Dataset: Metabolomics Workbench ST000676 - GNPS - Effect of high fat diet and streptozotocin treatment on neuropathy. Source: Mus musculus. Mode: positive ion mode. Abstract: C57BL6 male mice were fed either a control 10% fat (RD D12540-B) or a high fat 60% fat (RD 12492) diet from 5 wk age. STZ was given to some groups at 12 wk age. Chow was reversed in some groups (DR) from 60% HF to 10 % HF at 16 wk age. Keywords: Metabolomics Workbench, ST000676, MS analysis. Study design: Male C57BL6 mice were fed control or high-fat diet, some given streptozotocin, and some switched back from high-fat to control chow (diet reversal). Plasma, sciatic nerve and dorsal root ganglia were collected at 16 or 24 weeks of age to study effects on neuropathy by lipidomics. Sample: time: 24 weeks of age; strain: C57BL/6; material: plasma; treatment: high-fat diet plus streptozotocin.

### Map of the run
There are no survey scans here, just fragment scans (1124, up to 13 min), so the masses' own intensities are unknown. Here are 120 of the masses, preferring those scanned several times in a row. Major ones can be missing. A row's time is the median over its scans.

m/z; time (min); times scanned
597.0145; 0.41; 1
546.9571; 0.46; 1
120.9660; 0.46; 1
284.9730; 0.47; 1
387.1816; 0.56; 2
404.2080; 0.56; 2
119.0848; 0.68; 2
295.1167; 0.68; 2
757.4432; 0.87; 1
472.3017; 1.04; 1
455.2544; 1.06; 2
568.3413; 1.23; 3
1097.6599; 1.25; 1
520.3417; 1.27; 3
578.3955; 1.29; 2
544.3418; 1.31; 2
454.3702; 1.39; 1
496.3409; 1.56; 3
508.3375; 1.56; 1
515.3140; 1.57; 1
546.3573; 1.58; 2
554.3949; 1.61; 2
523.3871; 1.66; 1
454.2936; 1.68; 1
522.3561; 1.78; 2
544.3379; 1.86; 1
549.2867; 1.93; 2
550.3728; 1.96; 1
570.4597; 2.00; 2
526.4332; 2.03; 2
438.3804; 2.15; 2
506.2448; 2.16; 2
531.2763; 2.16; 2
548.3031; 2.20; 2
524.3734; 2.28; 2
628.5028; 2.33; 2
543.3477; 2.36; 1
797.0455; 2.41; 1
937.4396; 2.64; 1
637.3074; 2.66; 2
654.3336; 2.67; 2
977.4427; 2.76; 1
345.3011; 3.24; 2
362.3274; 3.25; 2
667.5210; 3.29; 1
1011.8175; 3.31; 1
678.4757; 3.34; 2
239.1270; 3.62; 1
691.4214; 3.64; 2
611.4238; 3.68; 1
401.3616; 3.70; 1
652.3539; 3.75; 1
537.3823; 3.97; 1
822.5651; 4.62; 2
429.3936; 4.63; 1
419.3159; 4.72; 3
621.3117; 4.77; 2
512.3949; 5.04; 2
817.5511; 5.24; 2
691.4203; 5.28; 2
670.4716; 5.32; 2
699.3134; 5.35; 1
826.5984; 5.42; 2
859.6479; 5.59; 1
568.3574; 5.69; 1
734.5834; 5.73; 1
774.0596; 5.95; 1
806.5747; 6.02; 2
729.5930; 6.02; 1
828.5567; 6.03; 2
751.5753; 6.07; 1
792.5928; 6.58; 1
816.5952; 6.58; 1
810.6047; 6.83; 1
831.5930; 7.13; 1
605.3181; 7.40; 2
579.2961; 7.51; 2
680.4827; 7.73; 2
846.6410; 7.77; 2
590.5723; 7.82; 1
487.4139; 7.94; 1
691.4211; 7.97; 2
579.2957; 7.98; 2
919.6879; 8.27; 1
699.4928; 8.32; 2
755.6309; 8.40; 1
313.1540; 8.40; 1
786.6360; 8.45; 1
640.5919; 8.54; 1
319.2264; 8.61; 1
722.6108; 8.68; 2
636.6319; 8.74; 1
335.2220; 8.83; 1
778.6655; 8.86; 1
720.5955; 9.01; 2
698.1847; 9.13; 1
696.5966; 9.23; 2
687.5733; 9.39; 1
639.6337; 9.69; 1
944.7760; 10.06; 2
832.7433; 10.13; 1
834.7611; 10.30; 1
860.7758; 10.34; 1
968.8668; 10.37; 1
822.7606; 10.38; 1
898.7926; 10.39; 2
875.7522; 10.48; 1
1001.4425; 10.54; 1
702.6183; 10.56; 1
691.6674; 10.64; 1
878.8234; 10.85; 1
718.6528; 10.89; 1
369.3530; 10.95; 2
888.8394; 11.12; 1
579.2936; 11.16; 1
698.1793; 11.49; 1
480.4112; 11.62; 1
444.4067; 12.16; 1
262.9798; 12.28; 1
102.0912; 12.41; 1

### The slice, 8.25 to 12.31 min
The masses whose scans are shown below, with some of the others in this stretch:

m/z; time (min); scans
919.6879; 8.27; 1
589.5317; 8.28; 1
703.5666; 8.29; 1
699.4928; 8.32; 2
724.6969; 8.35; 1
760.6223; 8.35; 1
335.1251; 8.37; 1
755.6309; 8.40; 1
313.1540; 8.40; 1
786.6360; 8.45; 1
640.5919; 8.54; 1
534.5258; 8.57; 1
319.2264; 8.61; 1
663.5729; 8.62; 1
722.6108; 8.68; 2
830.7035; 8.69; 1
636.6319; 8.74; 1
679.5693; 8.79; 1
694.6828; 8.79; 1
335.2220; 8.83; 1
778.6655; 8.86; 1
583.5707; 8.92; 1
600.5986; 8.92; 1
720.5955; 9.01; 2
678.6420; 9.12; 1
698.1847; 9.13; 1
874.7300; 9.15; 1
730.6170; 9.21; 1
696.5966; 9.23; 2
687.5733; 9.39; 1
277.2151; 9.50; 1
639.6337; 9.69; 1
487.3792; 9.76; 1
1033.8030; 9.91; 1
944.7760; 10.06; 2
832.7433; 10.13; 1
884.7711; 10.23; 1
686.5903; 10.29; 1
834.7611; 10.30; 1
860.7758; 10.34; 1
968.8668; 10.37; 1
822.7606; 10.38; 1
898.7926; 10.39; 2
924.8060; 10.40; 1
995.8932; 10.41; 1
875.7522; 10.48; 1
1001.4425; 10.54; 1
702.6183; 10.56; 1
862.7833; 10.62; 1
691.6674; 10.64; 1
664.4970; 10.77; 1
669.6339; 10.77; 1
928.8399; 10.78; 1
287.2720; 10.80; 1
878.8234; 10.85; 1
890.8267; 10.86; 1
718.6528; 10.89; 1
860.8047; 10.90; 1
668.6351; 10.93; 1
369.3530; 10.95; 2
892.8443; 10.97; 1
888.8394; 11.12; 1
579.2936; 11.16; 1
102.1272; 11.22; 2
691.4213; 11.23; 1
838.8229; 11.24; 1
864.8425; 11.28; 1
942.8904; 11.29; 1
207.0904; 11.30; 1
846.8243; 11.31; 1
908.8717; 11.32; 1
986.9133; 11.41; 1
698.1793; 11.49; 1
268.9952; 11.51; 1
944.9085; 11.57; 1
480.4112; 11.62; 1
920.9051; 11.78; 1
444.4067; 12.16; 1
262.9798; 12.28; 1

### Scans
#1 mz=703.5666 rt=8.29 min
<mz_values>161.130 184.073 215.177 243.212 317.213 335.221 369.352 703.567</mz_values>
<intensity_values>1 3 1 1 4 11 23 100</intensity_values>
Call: Ion formula C47H75O4+; adduct and structure open. Estimated probability 0.93.
Peak formulas, by exact mass: m/z 243.212 C18H27+ | m/z 317.213 C20H29O3+ | m/z 335.221 C20H31O4+ | m/z 369.352 C27H45+ | m/z 703.567 C47H75O4+ precursor

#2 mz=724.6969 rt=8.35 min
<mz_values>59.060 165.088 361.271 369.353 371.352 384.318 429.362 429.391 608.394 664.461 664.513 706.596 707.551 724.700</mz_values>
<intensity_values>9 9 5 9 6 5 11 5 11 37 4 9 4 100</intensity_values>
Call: Best ion formula, uncertain: C49H90NO2+.

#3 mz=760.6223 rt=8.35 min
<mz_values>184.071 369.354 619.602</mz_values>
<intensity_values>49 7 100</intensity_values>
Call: Ion formula C43H87NO7P+; adduct and structure open. Estimated probability 0.96.
Peak formulas, by exact mass: m/z 184.071 C5H15NO4P+ | m/z 369.354 C27H45+ | m/z 619.602 C41H79O3+

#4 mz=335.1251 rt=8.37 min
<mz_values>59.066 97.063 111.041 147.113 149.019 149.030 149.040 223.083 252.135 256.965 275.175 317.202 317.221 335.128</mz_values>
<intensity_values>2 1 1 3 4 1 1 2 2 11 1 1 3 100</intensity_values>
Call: Ion formula C19H20NaO4+; adduct and structure open. This ion alone may not settle the call.

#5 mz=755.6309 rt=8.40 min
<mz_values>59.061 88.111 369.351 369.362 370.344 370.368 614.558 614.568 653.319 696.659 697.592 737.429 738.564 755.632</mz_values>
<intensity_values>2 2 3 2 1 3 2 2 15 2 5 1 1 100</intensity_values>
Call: Best ion formula, uncertain: C47H83N2O5+. This ion alone may not settle the call. Estimated probability 0.61.
Peak formulas, by exact mass: m/z 59.061 C2H7N2+ | m/z 88.111 C5H14N+ | m/z 369.351 C27H45+ | m/z 370.344 C26H44N+ | m/z 370.368 C23H48NO2+ | m/z 697.592 C44H77N2O4+ (C3H6O lost) | m/z 755.632 C47H83N2O5+ precursor

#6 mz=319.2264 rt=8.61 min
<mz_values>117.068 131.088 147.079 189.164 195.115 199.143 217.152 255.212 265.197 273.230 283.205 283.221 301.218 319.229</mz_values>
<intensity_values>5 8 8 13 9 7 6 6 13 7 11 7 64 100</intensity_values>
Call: Ion formula C20H31O3+; adduct and structure open. Estimated probability 0.99.
Peak formulas, by exact mass: m/z 117.068 C9H9+ | m/z 147.079 C10H11O+ | m/z 189.164 C14H21+ | m/z 255.212 C19H27+ (CH2O2 + H2O lost) | m/z 265.197 C20H25+ (3 H2O lost) | m/z 283.205 C20H27O+ (2 H2O lost) | m/z 301.218 C20H29O2+ (H2O lost) | m/z 319.229 C20H31O3+ precursor

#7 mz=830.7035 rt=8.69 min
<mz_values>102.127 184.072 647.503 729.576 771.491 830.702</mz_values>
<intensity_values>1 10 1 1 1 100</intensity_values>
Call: Level 3: PC O-40:1 | C48H96NO7P | [M+H]+.
Peak formulas, by exact mass: m/z 102.127 C6H16N+ | m/z 184.072 C5H15NO4P+ | m/z 647.503 C36H72O7P+ | m/z 729.576 C42H82O7P+ | m/z 830.702 C48H97NO7P+ precursor

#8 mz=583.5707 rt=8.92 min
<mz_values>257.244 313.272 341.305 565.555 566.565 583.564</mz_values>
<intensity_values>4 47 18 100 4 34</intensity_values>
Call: Ion formula C37H75O4+; adduct and structure open. Estimated probability 1.00.
Peak formulas, by exact mass: m/z 313.272 C19H37O3+ | m/z 341.305 C21H41O3+ | m/z 565.555 C37H73O3+ (H2O lost) | m/z 583.564 C37H75O4+ precursor

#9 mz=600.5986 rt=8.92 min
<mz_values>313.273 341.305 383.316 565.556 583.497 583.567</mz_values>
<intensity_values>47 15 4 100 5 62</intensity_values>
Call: Ion C37H78NO4+, likely [M+NH4]+ of C37H74O4; structure open. Estimated probability 0.99.
Peak formulas, by exact mass: m/z 313.273 C19H37O3+ | m/z 565.556 C37H73O3+ (H2O + NH3 lost) | m/z 583.567 C37H75O4+ (NH3 lost)

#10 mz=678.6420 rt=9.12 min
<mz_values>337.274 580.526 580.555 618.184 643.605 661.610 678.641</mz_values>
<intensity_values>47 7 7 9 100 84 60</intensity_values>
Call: Ion C43H84NO4+, likely [M+NH4]+ of C43H80O4; structure open. Estimated probability 0.99.
Peak formulas, by exact mass: m/z 337.274 C21H37O3+ | m/z 580.526 C36H70NO4+ (C7H14 lost) | m/z 643.605 C43H79O3+ (H2O + NH3 lost) | m/z 661.610 C43H81O4+ (NH3 lost) | m/z 678.641 C43H84NO4+ precursor

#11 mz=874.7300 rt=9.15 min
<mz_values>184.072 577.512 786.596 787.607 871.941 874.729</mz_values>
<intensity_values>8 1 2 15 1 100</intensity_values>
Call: Lipid: PC 42:0 (C50H100NO8P, [M+H]+).
Peak formulas, by exact mass: m/z 184.072 C5H15NO4P+ | m/z 874.729 C50H101NO8P+ precursor

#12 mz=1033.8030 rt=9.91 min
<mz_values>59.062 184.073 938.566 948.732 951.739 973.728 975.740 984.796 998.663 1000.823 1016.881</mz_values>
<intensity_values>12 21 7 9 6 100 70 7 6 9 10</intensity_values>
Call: Ion formula C67H105N2O6+; adduct and structure open. This ion alone may not settle the call. Estimated probability 0.97.
Peak formulas, by exact mass: m/z 975.740 C65H99O6+ (C2H6N2 lost)

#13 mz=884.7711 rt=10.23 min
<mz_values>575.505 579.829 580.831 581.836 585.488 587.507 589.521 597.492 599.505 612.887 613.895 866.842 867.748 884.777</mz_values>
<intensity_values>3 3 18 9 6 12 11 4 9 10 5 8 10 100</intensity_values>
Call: Level 4: C56H102NO6+.
Peak formulas, by exact mass: m/z 575.505 C37H67O4+ | m/z 585.488 C38H65O4+ | m/z 587.507 C38H67O4+ | m/z 589.521 C38H69O4+ | m/z 599.505 C39H67O4+ | m/z 867.748 C56H99O6+ (NH3 lost) | m/z 884.777 C56H102NO6+ precursor

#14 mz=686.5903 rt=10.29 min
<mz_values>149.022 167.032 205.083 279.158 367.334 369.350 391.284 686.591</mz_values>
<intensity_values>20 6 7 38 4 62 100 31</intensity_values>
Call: Precursor ion composition C47H76NO2+; no structure assigned.
Peak formulas, by exact mass: m/z 367.334 C27H43+ | m/z 369.350 C27H45+ | m/z 686.591 C47H76NO2+ precursor

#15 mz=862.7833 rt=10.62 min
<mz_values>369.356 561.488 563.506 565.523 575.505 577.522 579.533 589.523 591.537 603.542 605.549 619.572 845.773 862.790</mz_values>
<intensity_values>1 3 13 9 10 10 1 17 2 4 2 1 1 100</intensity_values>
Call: Ion formula C54H104NO6+; adduct and structure open. Estimated probability 1.00.
Peak formulas, by exact mass: m/z 561.488 C36H65O4+ | m/z 563.506 C36H67O4+ | m/z 575.505 C37H67O4+ | m/z 577.522 C37H69O4+ | m/z 579.533 C37H71O4+ | m/z 591.537 C38H71O4+ | m/z 605.549 C39H73O4+ | m/z 862.790 C54H104NO6+ precursor

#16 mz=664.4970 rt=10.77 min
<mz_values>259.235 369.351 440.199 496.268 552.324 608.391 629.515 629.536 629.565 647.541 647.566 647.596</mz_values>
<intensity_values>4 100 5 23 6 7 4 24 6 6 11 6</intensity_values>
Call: Best ion formula, uncertain: C39H70NO5S+. A better scan would help confirm this. Estimated probability 0.75.

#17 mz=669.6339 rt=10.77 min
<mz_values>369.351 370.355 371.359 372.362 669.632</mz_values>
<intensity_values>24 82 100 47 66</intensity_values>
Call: Tentative formulas, best first: C44H81N2O2+, score 0.52. If C44H81N2O2+: assigned ions: 371.359 C22H47N2O2+, 369.351 C27H45+.

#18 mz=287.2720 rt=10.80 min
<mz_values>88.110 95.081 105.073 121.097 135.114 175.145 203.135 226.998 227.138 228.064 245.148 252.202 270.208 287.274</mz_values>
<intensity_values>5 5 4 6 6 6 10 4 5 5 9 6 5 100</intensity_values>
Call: Best ion formula, uncertain: C21H35+. A better scan would help confirm this.

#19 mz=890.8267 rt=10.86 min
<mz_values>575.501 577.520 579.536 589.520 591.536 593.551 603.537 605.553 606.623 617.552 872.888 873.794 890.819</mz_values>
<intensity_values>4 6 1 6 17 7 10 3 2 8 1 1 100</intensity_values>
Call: Ion C56H108NO6+, likely [M+NH4]+ of C56H104O6; structure open. Estimated probability 1.00.
Peak formulas, by exact mass: m/z 575.501 C37H67O4+ | m/z 577.520 C37H69O4+ | m/z 579.536 C37H71O4+ | m/z 589.520 C38H69O4+ | m/z 591.536 C38H71O4+ | m/z 593.551 C38H73O4+ | m/z 603.537 C39H71O4+ | m/z 605.553 C39H73O4+ | m/z 617.552 C40H73O4+ | m/z 873.794 C56H105O6+ (NH3 lost) | m/z 890.819 C56H108NO6+ precursor

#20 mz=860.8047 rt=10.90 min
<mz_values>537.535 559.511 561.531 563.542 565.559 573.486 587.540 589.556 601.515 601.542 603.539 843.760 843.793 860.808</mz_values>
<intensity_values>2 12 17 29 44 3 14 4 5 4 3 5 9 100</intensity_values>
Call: Best ion formula, uncertain: C55H106NO5+. A better scan would help confirm this.

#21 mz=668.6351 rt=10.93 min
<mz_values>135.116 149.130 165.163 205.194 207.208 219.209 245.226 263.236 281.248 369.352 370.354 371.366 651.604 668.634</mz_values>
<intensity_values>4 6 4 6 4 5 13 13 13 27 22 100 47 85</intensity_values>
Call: Ion C45H82NO2+, likely [M+NH4]+ of C45H78O2; structure open. Estimated probability 0.95.
Possible structures for C45H78O2 [M+NH4]+ (probability): CCCCCC=CCC=CCCCCCCCC(=O)OC1CCC2(C)C(CCC3C2CCC2(C)C(C(C)CCCC(C)C)CCC32)C1: 0.43 | CCCCCC=CCC=CCCCCCCCC(=O)OCC(C)CCCC(C)C1CCC2C3CCC4CCCCC4(C)C3CCC12C: 0.11 | CCCCCC=CCC=CCCCCCCCC(=O)OC1CCCC2CCC3C4CCC(C(C)CCCC(C)C)C4(C)CCC3C21C: 0.03 | CCC=CCCC=CCCCCCCCCCC(=O)OC1CCC2C(CCC3C2CCC2C(C(C)CCC(CC)C(C)C)CCC23)C1: 0.03 | other: 0.40
Peak formulas, by exact mass: m/z 135.116 C10H15+ | m/z 165.163 C12H21+ | m/z 205.194 C15H25+ | m/z 219.209 C16H27+ | m/z 245.226 C18H29+ | m/z 263.236 C18H31O+ | m/z 281.248 C18H33O2+ | m/z 369.352 C27H45+ | m/z 371.366 C27H47+ | m/z 651.604 C45H79O2+ (NH3 lost) | m/z 668.634 C45H82NO2+ precursor

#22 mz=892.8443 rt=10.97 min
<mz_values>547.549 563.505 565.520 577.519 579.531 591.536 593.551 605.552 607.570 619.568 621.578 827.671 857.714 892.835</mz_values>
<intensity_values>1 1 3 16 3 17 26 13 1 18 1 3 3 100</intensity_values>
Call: Ion C56H110NO6+, likely [M+NH4]+ of C56H106O6; structure open. Estimated probability 0.99.
Peak formulas, by exact mass: m/z 563.505 C36H67O4+ | m/z 565.520 C36H69O4+ | m/z 577.519 C37H69O4+ | m/z 579.531 C37H71O4+ | m/z 591.536 C38H71O4+ | m/z 593.551 C38H73O4+ | m/z 605.552 C39H73O4+ | m/z 607.570 C39H75O4+ | m/z 619.568 C40H75O4+ | m/z 621.578 C40H77O4+ | m/z 892.835 C56H110NO6+ precursor

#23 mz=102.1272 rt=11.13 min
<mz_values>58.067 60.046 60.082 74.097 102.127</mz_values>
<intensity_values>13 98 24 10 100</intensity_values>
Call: Best ion formula, uncertain: C6H16N+. Possibly formed in the source. Much of the strong signal is not assigned to this ion.

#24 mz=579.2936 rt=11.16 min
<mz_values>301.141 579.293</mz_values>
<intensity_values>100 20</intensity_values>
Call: Ion formula C32H44NaO8+; adduct and structure open. A better scan would help confirm this. Estimated probability 0.97.

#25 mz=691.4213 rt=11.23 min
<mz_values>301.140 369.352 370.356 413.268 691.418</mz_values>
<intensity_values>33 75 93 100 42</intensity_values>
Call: Best ion formula, uncertain: C40H60NaO8+. Estimated probability 0.68.
Peak formulas, by exact mass: m/z 301.140 C16H22NaO4+ | m/z 369.352 C27H45+ | m/z 691.418 C40H60NaO8+ precursor

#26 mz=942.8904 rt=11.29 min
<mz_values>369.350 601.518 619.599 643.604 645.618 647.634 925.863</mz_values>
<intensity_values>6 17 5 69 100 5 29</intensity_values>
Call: Best ion formula, uncertain: C61H116NO5+.
Peak formulas, by exact mass: m/z 369.350 C27H45+ | m/z 601.518 C39H69O4+ | m/z 619.599 C41H79O3+ | m/z 643.604 C43H79O3+ | m/z 645.618 C43H81O3+ | m/z 647.634 C43H83O3+ | m/z 925.863 C61H113O5+ (NH3 lost)

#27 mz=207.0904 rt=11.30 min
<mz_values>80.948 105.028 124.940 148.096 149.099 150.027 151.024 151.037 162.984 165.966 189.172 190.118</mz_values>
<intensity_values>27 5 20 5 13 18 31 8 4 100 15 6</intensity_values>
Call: Likely calcium adduct ion: CaC8H18NONa+. Estimated probability 0.67.

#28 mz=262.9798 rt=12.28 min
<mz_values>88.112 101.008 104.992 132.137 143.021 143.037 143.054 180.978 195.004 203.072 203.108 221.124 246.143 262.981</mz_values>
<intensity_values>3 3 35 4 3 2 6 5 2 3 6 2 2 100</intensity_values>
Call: No annotation.

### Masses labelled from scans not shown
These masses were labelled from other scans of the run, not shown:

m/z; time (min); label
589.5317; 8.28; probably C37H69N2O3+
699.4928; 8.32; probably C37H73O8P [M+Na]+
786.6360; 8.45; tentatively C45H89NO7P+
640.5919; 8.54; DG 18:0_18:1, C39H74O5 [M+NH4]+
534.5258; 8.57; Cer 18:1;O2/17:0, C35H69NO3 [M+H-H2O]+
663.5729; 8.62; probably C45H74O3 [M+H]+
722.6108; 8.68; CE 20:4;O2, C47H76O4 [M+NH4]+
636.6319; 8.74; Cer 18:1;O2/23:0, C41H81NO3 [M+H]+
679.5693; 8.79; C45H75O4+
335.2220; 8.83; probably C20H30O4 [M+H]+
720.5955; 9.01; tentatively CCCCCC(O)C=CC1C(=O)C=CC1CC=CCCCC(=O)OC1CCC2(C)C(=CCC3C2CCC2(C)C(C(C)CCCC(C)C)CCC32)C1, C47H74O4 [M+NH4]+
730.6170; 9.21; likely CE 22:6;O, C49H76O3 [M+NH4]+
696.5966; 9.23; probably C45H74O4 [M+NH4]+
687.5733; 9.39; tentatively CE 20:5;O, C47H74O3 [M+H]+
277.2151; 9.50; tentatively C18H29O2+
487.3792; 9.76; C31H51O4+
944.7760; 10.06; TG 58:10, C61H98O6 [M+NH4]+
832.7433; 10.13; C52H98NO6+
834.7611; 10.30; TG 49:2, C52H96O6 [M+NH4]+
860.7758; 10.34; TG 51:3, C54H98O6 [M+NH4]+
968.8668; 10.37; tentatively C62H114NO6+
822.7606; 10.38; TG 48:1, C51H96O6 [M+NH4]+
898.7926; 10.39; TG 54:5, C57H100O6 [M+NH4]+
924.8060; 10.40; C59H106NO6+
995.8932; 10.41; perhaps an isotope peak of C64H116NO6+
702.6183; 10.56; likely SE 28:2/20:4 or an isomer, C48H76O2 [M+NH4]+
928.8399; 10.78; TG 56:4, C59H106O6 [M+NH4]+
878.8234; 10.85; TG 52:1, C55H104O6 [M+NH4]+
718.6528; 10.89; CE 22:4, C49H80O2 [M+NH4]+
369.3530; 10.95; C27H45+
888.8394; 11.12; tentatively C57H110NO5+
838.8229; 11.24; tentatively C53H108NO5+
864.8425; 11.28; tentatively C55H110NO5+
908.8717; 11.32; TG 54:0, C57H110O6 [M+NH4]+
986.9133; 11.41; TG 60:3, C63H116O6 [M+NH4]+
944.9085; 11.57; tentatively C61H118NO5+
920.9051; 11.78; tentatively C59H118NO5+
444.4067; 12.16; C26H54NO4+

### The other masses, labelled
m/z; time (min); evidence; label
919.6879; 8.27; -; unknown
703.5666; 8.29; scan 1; C47H75O4+
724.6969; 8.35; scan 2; tentatively C49H90NO2+
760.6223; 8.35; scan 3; C43H87NO7P+
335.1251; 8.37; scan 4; probably C19H20NaO4+
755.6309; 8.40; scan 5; tentatively C47H83N2O5+
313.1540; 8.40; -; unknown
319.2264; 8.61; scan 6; C20H31O3+
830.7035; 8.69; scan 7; PC O-40:1, C48H96NO7P [M+H]+
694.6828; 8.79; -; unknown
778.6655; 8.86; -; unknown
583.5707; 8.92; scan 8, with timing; probably [M+H]+ of the molecule that gives 600.5986 (C37H74O4)
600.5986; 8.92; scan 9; probably C37H74O4 [M+NH4]+
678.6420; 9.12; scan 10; probably C43H80O4 [M+NH4]+
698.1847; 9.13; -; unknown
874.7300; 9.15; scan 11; PC 42:0, C50H100NO8P [M+H]+
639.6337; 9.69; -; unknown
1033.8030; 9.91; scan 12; probably C67H105N2O6+
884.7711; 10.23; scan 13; C56H102NO6+
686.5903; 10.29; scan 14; C47H76NO2+
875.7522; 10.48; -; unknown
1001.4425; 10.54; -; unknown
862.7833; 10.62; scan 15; C54H104NO6+
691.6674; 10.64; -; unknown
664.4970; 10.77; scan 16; tentatively C39H70NO5S+
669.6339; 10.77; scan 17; unknown
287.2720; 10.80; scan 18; tentatively C21H35+
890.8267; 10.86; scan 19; probably C56H104O6 [M+NH4]+
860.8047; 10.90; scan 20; tentatively C55H106NO5+
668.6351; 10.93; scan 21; probably C45H78O2 [M+NH4]+
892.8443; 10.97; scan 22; probably C56H106O6 [M+NH4]+
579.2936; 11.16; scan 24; probably C32H44NaO8+
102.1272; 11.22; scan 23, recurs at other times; tentatively C6H16N+ (the spectrum may be mixed) (perhaps background, or a peak's tail)
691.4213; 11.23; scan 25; tentatively C40H60NaO8+
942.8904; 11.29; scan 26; tentatively C61H116NO5+
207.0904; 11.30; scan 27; probably a calcium adduct ion
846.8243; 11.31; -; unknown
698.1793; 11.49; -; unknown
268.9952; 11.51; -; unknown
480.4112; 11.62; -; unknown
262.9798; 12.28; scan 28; unknown

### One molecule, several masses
- At 8.92 min, 2 masses probably come from one molecule, C37H74O4: 600.5986 [M+NH4]+ and 583.5707 [M+H]+.